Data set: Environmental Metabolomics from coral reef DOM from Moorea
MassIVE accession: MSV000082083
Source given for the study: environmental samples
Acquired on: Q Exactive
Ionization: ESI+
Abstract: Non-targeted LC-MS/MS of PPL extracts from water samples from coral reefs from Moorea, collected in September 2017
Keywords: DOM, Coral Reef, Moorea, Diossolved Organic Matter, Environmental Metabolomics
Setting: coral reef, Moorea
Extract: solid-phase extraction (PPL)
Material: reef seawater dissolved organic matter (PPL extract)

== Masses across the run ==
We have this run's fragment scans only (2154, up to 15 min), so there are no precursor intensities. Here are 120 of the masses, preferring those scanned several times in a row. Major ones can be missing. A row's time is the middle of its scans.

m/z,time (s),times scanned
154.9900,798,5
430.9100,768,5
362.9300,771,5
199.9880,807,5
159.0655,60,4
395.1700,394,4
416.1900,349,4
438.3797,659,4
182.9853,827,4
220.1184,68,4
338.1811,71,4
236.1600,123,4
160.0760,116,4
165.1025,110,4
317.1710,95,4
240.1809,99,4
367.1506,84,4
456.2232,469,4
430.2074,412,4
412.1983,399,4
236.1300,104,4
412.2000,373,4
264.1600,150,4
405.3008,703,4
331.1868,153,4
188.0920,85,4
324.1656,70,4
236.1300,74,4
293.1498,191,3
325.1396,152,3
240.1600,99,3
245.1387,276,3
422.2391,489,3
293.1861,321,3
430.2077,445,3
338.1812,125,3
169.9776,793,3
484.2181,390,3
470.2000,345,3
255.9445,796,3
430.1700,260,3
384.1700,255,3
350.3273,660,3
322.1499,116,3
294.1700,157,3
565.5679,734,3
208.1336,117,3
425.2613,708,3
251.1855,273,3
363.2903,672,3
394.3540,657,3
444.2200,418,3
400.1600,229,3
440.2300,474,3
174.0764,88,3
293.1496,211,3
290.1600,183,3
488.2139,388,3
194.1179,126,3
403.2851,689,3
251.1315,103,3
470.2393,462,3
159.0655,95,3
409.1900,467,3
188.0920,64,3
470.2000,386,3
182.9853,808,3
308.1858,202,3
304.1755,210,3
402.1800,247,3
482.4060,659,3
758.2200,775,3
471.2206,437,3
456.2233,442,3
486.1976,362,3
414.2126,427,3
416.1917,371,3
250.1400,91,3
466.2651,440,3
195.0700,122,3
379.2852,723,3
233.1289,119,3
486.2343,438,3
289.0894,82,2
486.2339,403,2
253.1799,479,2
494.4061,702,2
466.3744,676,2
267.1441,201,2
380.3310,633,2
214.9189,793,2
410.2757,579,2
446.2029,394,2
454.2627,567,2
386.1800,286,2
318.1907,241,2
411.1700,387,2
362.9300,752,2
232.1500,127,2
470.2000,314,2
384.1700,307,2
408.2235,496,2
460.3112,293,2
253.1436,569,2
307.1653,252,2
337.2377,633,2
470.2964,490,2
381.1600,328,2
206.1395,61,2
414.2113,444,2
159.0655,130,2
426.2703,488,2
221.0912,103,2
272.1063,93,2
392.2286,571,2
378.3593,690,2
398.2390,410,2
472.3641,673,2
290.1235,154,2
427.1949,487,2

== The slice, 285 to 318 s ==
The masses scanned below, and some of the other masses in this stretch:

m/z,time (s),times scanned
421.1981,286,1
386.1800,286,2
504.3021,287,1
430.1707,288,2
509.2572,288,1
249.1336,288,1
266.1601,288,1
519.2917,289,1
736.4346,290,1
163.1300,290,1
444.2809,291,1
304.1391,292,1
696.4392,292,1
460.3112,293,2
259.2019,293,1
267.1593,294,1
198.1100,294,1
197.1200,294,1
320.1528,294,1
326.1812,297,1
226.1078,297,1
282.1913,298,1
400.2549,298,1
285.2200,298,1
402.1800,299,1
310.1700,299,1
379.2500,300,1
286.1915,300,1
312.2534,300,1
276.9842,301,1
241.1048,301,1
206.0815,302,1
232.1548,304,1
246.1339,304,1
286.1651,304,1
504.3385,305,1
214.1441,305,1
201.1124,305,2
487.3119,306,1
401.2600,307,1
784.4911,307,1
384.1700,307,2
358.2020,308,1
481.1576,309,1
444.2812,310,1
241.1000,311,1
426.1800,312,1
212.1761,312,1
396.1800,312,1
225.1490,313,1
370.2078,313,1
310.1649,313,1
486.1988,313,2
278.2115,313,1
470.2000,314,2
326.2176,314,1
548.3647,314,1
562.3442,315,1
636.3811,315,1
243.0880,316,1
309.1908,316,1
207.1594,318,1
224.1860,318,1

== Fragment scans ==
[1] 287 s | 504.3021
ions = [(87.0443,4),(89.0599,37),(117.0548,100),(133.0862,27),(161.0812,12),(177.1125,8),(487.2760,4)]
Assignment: Fragments: 117.0548 C5H9O3+, 89.0599 C4H9O2+. Likely COC(=O)COCCOCCOCCOCCOCCOCCOCCOCCOCCO (C21H42O12, [M+NH4]+). Class: Carboxylic acids and derivatives.
Chance of each structure for C21H42O12 [M+NH4]+:
- 0.78 COC(=O)COCCOCCOCCOCCOCCOCCOCCOCCOCCO
- 0.22 not listed

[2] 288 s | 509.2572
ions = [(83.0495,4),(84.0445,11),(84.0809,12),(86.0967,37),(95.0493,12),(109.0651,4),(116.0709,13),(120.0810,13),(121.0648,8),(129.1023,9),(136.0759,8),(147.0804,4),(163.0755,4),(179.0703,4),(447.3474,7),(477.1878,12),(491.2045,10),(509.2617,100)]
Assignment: Comes out with scan 1, and together they fit one molecule, C21H42O12, as [M+NH4]+ there and [M+Na]+ here. From this scan alone: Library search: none. Formula candidates: C19H37N6O10+, score 0.20. By mass alone: 120.0810 C8H10N+, 116.0709 C5H10NO2+, 95.0493 C6H7O+, 86.0967 C5H12N+, 84.0809 C5H10N+. Often a marker: 120.0810 (phenylalanine immonium), 86.0967 (leucine or isoleucine immonium), 84.0809 (lysine or pipecolate immonium); isomers are possible.

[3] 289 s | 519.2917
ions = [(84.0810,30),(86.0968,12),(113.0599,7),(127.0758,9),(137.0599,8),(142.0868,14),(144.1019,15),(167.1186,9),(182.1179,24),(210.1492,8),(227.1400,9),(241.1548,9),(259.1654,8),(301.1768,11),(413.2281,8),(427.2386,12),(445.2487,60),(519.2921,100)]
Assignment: Assigned product ions: 182.1179 C10H16NO2+, 144.1019 C7H14NO2+, 142.0868 C7H12NO2+, 84.0810 C5H10N+. Best ion formula, uncertain: C24H43N2O10+.

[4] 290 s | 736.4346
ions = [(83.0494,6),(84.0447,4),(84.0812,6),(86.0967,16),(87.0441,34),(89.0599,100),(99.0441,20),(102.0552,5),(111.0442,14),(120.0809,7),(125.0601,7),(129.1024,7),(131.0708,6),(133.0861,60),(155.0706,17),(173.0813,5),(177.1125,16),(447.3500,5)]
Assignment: Fragments: 133.0861 C6H13O3+, 89.0599 C4H9O2+, 87.0441 C4H7O2+. Ion C32H66NO17+, likely [M+NH4]+ of C32H62O17; structure open.
Chance of each structure for C32H62O17 [M+NH4]+:
- 0.12 OCCOCCOCCOCCOCCOCCOCCOC1COC2C(OCCOCCOCCOCCOCCOCCO)COC12 (in silico)
- 0.88 not listed

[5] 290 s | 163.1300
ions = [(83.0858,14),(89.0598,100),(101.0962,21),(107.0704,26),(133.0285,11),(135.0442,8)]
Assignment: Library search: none. No confident formula. By mass alone: 89.0598 C4H9O2+. Often a marker: 89.0598 (polyethylene glycol unit); isomers are possible.

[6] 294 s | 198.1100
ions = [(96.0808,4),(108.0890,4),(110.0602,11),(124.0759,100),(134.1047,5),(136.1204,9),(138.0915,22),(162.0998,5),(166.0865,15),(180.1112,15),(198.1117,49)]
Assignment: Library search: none. No confident formula. By mass alone: 124.0759 C7H10NO+.

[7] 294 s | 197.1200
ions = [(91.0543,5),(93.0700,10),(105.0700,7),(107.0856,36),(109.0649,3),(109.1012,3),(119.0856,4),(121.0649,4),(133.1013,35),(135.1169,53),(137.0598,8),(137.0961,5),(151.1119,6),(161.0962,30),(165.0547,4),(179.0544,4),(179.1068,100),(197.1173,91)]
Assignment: Fragment formulas: 179.1068 C11H15O2+, 135.1169 C10H15+, 133.1013 C10H13+, 107.0856 C8H11+. Ion C11H17O3+, likely [M+H]+ of C11H16O3; structure open.
Chance of each structure for C11H16O3 [M+H]+:
- 0.29 Loliolide, CC1(C)CC(O)CC2(C)OC(=O)C=C12
- 0.71 not listed

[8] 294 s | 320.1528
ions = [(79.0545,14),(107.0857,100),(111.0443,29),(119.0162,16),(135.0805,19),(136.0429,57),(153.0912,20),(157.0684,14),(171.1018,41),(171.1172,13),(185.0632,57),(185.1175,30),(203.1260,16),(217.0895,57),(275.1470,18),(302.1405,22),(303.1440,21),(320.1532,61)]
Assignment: Fragments: 217.0895 C10H17O3S+, 185.0632 C9H13O2S+, 136.0429 C4H10NO2S+, 107.0857 C8H11+. Ion C14H26NO5S+, likely [M+H]+ of C14H25NO5S; structure open. Class: Carboxylic acids and derivatives.

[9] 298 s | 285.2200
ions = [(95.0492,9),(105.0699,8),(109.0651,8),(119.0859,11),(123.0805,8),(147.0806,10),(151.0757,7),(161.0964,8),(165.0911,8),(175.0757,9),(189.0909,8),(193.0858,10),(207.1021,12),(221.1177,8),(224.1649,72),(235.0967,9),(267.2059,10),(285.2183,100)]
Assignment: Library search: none. No confident formula. By mass alone: 123.0805 C8H11O+, 119.0859 C9H11+, 109.0651 C7H9O+, 105.0699 C8H9+, 95.0492 C6H7O+.

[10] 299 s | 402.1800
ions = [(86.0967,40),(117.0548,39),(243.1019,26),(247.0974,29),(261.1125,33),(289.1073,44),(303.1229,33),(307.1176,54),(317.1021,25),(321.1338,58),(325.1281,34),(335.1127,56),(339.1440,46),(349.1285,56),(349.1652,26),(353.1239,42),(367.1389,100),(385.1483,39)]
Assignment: Likely calcium adduct ion: CaC17H32NO7+.

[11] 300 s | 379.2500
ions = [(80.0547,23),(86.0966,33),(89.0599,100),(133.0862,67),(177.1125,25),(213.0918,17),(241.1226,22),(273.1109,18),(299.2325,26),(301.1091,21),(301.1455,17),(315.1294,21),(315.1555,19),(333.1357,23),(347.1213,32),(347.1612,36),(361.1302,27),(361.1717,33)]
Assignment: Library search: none. No confident formula. By mass alone: 133.0862 C6H13O3+, 89.0599 C4H9O2+, 86.0966 C5H12N+. Often a marker: 133.0862 (polyethylene glycol unit), 89.0599 (polyethylene glycol unit), 86.0966 (leucine or isoleucine immonium); isomers are possible.

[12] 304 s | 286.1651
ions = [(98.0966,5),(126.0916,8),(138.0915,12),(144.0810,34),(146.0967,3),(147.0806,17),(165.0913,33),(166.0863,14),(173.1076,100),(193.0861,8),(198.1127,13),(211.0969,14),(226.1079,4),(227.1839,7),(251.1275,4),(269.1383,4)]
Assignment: Ion formula C14H24NO5+; adduct and structure open. A better scan would help confirm this.

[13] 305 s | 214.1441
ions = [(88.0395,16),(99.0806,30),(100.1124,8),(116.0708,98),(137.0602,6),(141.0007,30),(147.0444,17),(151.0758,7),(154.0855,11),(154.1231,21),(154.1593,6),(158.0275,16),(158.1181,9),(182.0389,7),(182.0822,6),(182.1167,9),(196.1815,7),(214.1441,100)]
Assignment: Assigned ions: 116.0708 C5H10NO2+, 99.0806 C6H11O+. Ion C11H20NO3+, likely [M+H]+ of C11H19NO3; structure open. Class: Carboxylic acids and derivatives.
Chance of each structure for C11H19NO3 [M+H]+:
- 0.11 1-hexanoylpyrrolidine-2-carboxylic acid, CCCCCC(=O)N1CCCC1C(=O)O
- 0.89 not listed

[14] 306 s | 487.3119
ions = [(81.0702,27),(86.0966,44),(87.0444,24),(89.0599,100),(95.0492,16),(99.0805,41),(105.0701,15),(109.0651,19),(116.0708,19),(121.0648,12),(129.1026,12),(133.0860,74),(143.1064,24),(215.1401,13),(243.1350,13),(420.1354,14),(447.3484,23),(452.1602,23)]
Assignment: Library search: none. No confident formula. By mass alone: 133.0860 C6H13O3+, 99.0805 C6H11O+, 89.0599 C4H9O2+, 86.0966 C5H12N+, 81.0702 C6H9+. Often a marker: 133.0860 (polyethylene glycol unit), 89.0599 (polyethylene glycol unit), 86.0966 (leucine or isoleucine immonium); isomers are possible.

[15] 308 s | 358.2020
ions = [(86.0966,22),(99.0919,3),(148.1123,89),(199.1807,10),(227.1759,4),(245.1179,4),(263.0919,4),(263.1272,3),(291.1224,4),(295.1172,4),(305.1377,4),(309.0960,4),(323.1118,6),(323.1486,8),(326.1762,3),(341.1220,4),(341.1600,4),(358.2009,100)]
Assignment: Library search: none. Formula candidates: C21H28NO4+, score 0.41. By mass alone: 148.1123 C10H14N+, 86.0966 C5H12N+. Often a marker: 86.0966 (leucine or isoleucine immonium); isomers are possible.

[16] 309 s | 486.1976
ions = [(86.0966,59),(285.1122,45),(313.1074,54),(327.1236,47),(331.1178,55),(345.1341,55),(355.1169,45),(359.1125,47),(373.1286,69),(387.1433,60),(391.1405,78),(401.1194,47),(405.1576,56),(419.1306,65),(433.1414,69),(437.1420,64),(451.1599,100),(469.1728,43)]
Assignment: Ion formula C22H32NO11+; adduct and structure open.

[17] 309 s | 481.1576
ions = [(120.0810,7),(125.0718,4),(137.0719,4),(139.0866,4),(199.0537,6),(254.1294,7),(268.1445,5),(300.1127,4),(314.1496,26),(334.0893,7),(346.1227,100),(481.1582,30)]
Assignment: Peaks explained: 346.1227 C15H14F2N7O+, 268.1445 C16H18N3O+, 120.0810 C8H10N+. Level 4: C19H19F3N8O4 | [M+H]+.

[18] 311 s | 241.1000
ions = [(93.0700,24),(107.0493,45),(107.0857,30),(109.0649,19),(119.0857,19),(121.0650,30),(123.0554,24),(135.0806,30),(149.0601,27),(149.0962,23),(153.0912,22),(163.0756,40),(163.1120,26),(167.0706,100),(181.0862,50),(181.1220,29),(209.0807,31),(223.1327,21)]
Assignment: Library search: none. No confident formula. By mass alone: 163.1120 C11H15O+, 135.0806 C9H11O+, 121.0650 C8H9O+, 107.0857 C8H11+, 107.0493 C7H7O+.

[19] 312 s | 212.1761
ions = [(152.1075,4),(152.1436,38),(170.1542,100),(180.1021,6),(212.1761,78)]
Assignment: Fragments: 170.1542 C10H20NO+, 152.1436 C10H18N+. Ion C11H22N3O+, likely [M+H]+ of C11H21N3O; structure open.

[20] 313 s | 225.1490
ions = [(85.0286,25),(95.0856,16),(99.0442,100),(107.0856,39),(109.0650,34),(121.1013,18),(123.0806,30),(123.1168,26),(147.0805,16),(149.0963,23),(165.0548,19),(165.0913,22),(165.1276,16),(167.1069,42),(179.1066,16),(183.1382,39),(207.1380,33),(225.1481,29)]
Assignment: Ion formula C13H21O3+; adduct and structure open.

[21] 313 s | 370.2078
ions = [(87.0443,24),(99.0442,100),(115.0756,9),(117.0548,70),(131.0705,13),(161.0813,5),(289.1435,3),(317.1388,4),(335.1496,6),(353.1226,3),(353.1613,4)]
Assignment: Fragment formulas: 161.0813 C7H13O4+, 131.0705 C6H11O3+, 117.0548 C5H9O3+, 115.0756 C6H11O2+, 99.0442 C5H7O2+, 87.0443 C4H7O2+. Ion C15H32NO9+, likely [M+NH4]+ of C15H28O9; structure open. Class: Carboxylic acids and derivatives.
Chance of each structure for C15H28O9 [M+NH4]+:
- 0.10 COC(=O)CCOCCOCCOCCOCCOCCC(=O)O
- 0.04 COC(=O)CCOCCOCCOCCOCCOCC(=O)OC
- 0.86 not listed

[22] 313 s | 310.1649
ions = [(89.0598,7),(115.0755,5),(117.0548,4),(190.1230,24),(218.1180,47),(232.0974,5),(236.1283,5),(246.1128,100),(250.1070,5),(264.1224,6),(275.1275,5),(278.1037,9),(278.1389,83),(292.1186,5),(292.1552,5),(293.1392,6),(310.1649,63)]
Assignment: Assigned ions: 278.1389 C15H20NO4+, 246.1128 C14H16NO3+. Ion formula C16H24NO5+; adduct and structure open.

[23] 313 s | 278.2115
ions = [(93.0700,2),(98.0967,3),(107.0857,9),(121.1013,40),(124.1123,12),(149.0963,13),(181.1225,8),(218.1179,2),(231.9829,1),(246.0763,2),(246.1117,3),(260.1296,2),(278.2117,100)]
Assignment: Ion formula C17H28NO2+; adduct and structure open.

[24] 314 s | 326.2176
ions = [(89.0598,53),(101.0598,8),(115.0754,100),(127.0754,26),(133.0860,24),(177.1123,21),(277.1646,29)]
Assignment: Fragment formulas: 277.1646 C13H25O6+, 127.0754 C7H11O2+, 115.0754 C6H11O2+, 89.0598 C4H9O2+. Ion C14H32NO7+, likely [M+NH4]+ of C14H28O7; structure open.

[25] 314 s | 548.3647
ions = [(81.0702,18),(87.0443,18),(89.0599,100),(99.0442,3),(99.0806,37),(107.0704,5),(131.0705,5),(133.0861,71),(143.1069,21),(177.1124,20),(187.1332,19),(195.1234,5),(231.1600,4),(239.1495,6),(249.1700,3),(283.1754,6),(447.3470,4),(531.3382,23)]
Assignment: Assigned ions: 531.3382 C24H51O12+, 133.0861 C6H13O3+, 99.0806 C6H11O+, 89.0599 C4H9O2+. Ion C24H54NO12+, likely [M+NH4]+ of C24H50O12; structure open. Class: Organooxygen compounds.

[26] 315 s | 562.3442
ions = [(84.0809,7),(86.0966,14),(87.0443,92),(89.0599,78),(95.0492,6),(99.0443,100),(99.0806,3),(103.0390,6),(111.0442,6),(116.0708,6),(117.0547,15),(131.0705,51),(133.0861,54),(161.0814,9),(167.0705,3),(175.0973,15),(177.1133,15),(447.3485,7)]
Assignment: Assigned ions: 99.0443 C5H7O2+, 89.0599 C4H9O2+, 87.0443 C4H7O2+. Ion C24H52NO13+, likely [M+NH4]+ of C24H48O13; structure open.
Chance of each structure for C24H48O13 [M+NH4]+:
- 0.47 COC(=O)CCOCCOCCOCCOCCOCCOCCOCCOCCOCCOCCO
- 0.53 not listed

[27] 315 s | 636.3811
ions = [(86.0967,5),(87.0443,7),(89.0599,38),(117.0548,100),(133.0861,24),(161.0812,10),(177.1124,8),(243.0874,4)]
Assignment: Assigned product ions: 133.0861 C6H13O3+, 117.0548 C5H9O3+, 89.0599 C4H9O2+. Likely COC(=O)COCCOCCOCCOCCOCCOCCOCCOCCOCCOCCOCCOCCO (C27H54O15, [M+NH4]+). Class: Carboxylic acids and derivatives.
Chance of each structure for C27H54O15 [M+NH4]+:
- 0.73 COC(=O)COCCOCCOCCOCCOCCOCCOCCOCCOCCOCCOCCOCCO
- 0.06 O=C(O)CCOCCOCCOCCOCCOCCOCCOCCOCCOCCOCCOCCOCCO
- 0.21 not listed

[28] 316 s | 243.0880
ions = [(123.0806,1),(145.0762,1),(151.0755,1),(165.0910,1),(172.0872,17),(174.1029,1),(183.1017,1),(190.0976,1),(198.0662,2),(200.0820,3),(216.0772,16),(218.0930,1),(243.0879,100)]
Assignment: Neutral losses: CHN (hydrogen cyanide) to 216.0772. [M+H]+, C12H10N4O2, n1c(O)nc(O)c2nc3cc(C)c(C)cc3nc12, lumichrome [level 2]

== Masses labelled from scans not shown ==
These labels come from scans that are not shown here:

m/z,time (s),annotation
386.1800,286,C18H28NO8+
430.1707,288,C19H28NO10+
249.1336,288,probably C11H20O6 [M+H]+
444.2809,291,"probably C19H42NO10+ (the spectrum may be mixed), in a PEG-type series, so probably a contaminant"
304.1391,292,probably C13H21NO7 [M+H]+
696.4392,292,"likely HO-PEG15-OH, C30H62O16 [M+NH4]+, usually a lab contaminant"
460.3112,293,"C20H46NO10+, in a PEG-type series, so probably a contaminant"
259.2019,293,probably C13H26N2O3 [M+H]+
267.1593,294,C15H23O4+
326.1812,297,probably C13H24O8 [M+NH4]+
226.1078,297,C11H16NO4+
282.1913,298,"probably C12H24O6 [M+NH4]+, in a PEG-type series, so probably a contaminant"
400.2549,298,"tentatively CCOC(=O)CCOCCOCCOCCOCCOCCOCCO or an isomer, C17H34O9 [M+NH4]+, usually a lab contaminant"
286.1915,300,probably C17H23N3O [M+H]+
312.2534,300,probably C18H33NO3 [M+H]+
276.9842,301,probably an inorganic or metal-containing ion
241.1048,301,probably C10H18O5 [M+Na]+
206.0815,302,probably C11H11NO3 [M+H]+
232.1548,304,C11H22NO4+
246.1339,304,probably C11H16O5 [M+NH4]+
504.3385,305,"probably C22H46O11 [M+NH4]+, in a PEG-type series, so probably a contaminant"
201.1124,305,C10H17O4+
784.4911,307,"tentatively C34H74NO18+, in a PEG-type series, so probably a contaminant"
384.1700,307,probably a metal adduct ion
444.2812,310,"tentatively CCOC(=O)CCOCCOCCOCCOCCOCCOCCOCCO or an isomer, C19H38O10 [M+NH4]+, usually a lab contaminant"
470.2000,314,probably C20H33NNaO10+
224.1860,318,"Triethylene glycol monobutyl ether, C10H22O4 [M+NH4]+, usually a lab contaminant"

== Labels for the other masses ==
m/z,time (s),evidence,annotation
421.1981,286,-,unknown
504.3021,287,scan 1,"likely COC(=O)COCCOCCOCCOCCOCCOCCOCCOCCOCCO, C21H42O12 [M+NH4]+, usually a lab contaminant"
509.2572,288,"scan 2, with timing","probably [M+Na]+ of the molecule that gives 504.3021 (likely COC(=O)COCCOCCOCCOCCOCCOCCOCCOCCOCCO), usually a lab contaminant"
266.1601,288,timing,probably [M+NH4]+ of the molecule that gives 249.1336 (C11H20O6)
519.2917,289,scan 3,tentatively C24H43N2O10+
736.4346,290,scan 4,probably C32H62O17 [M+NH4]+
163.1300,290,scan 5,unknown
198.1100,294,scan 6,unknown
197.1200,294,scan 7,probably C11H16O3 [M+H]+
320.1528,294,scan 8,probably C14H25NO5S [M+H]+
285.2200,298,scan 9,unknown
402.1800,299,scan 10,probably a calcium adduct ion
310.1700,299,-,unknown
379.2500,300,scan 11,unknown
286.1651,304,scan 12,probably C14H24NO5+
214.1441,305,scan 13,probably C11H19NO3 [M+H]+
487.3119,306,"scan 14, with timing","probably [M+H]+ of the molecule that gives 504.3385 (C22H46O11), in a PEG-type series, so probably a contaminant"
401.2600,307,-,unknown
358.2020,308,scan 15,unknown
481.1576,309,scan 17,probably C19H19F3N8O4 [M+H]+
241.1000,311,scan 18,unknown
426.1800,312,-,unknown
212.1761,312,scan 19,probably C11H21N3O [M+H]+
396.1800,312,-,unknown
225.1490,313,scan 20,C13H21O3+
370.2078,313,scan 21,probably C15H28O9 [M+NH4]+
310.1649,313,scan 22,C16H24NO5+
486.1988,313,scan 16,C22H32NO11+
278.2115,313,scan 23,C17H28NO2+
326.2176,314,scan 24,"probably C14H28O7 [M+NH4]+, in a PEG-type series, so probably a contaminant"
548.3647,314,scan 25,"probably C24H50O12 [M+NH4]+, in a PEG-type series, so probably a contaminant"
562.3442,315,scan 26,"probably C24H48O13 [M+NH4]+, in a PEG-type series, so probably a contaminant"
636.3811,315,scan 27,"likely COC(=O)COCCOCCOCCOCCOCCOCCOCCOCCOCCOCCOCCOCCO, C27H54O15 [M+NH4]+, usually a lab contaminant"
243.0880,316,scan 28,"putatively lumichrome, C12H10N4O2 [M+H]+"
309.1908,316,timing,"probably [M+H]+ of the molecule that gives 326.2176 (C14H28O7), in a PEG-type series, so probably a contaminant"
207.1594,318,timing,"probably [M+H]+ of the molecule that gives 224.1860 (Triethylene glycol monobutyl ether), usually a lab contaminant"

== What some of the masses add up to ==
- At 287 s, 2 masses probably come from one molecule, likely COC(=O)COCCOCCOCCOCCOCCOCCOCCOCCOCCO (C21H42O12), usually a lab contaminant: 504.3021 [M+NH4]+ and 509.2572 [M+Na]+.
- At 288 s, 2 masses probably come from one molecule, C11H20O6: 249.1336 [M+H]+ and 266.1601 [M+NH4]+.
- At 305 s, 2 masses probably come from one molecule, C22H46O11, in a PEG-type series, so probably a contaminant: 504.3385 [M+NH4]+ and 487.3119 [M+H]+.
- At 314 s, 2 masses probably come from one molecule, C14H28O7, in a PEG-type series, so probably a contaminant: 326.2176 [M+NH4]+ and 309.1908 [M+H]+.
- At 318 s, 2 masses probably come from one molecule, Triethylene glycol monobutyl ether (C10H22O4), usually a lab contaminant: 224.1860 [M+NH4]+ and 207.1594 [M+H]+.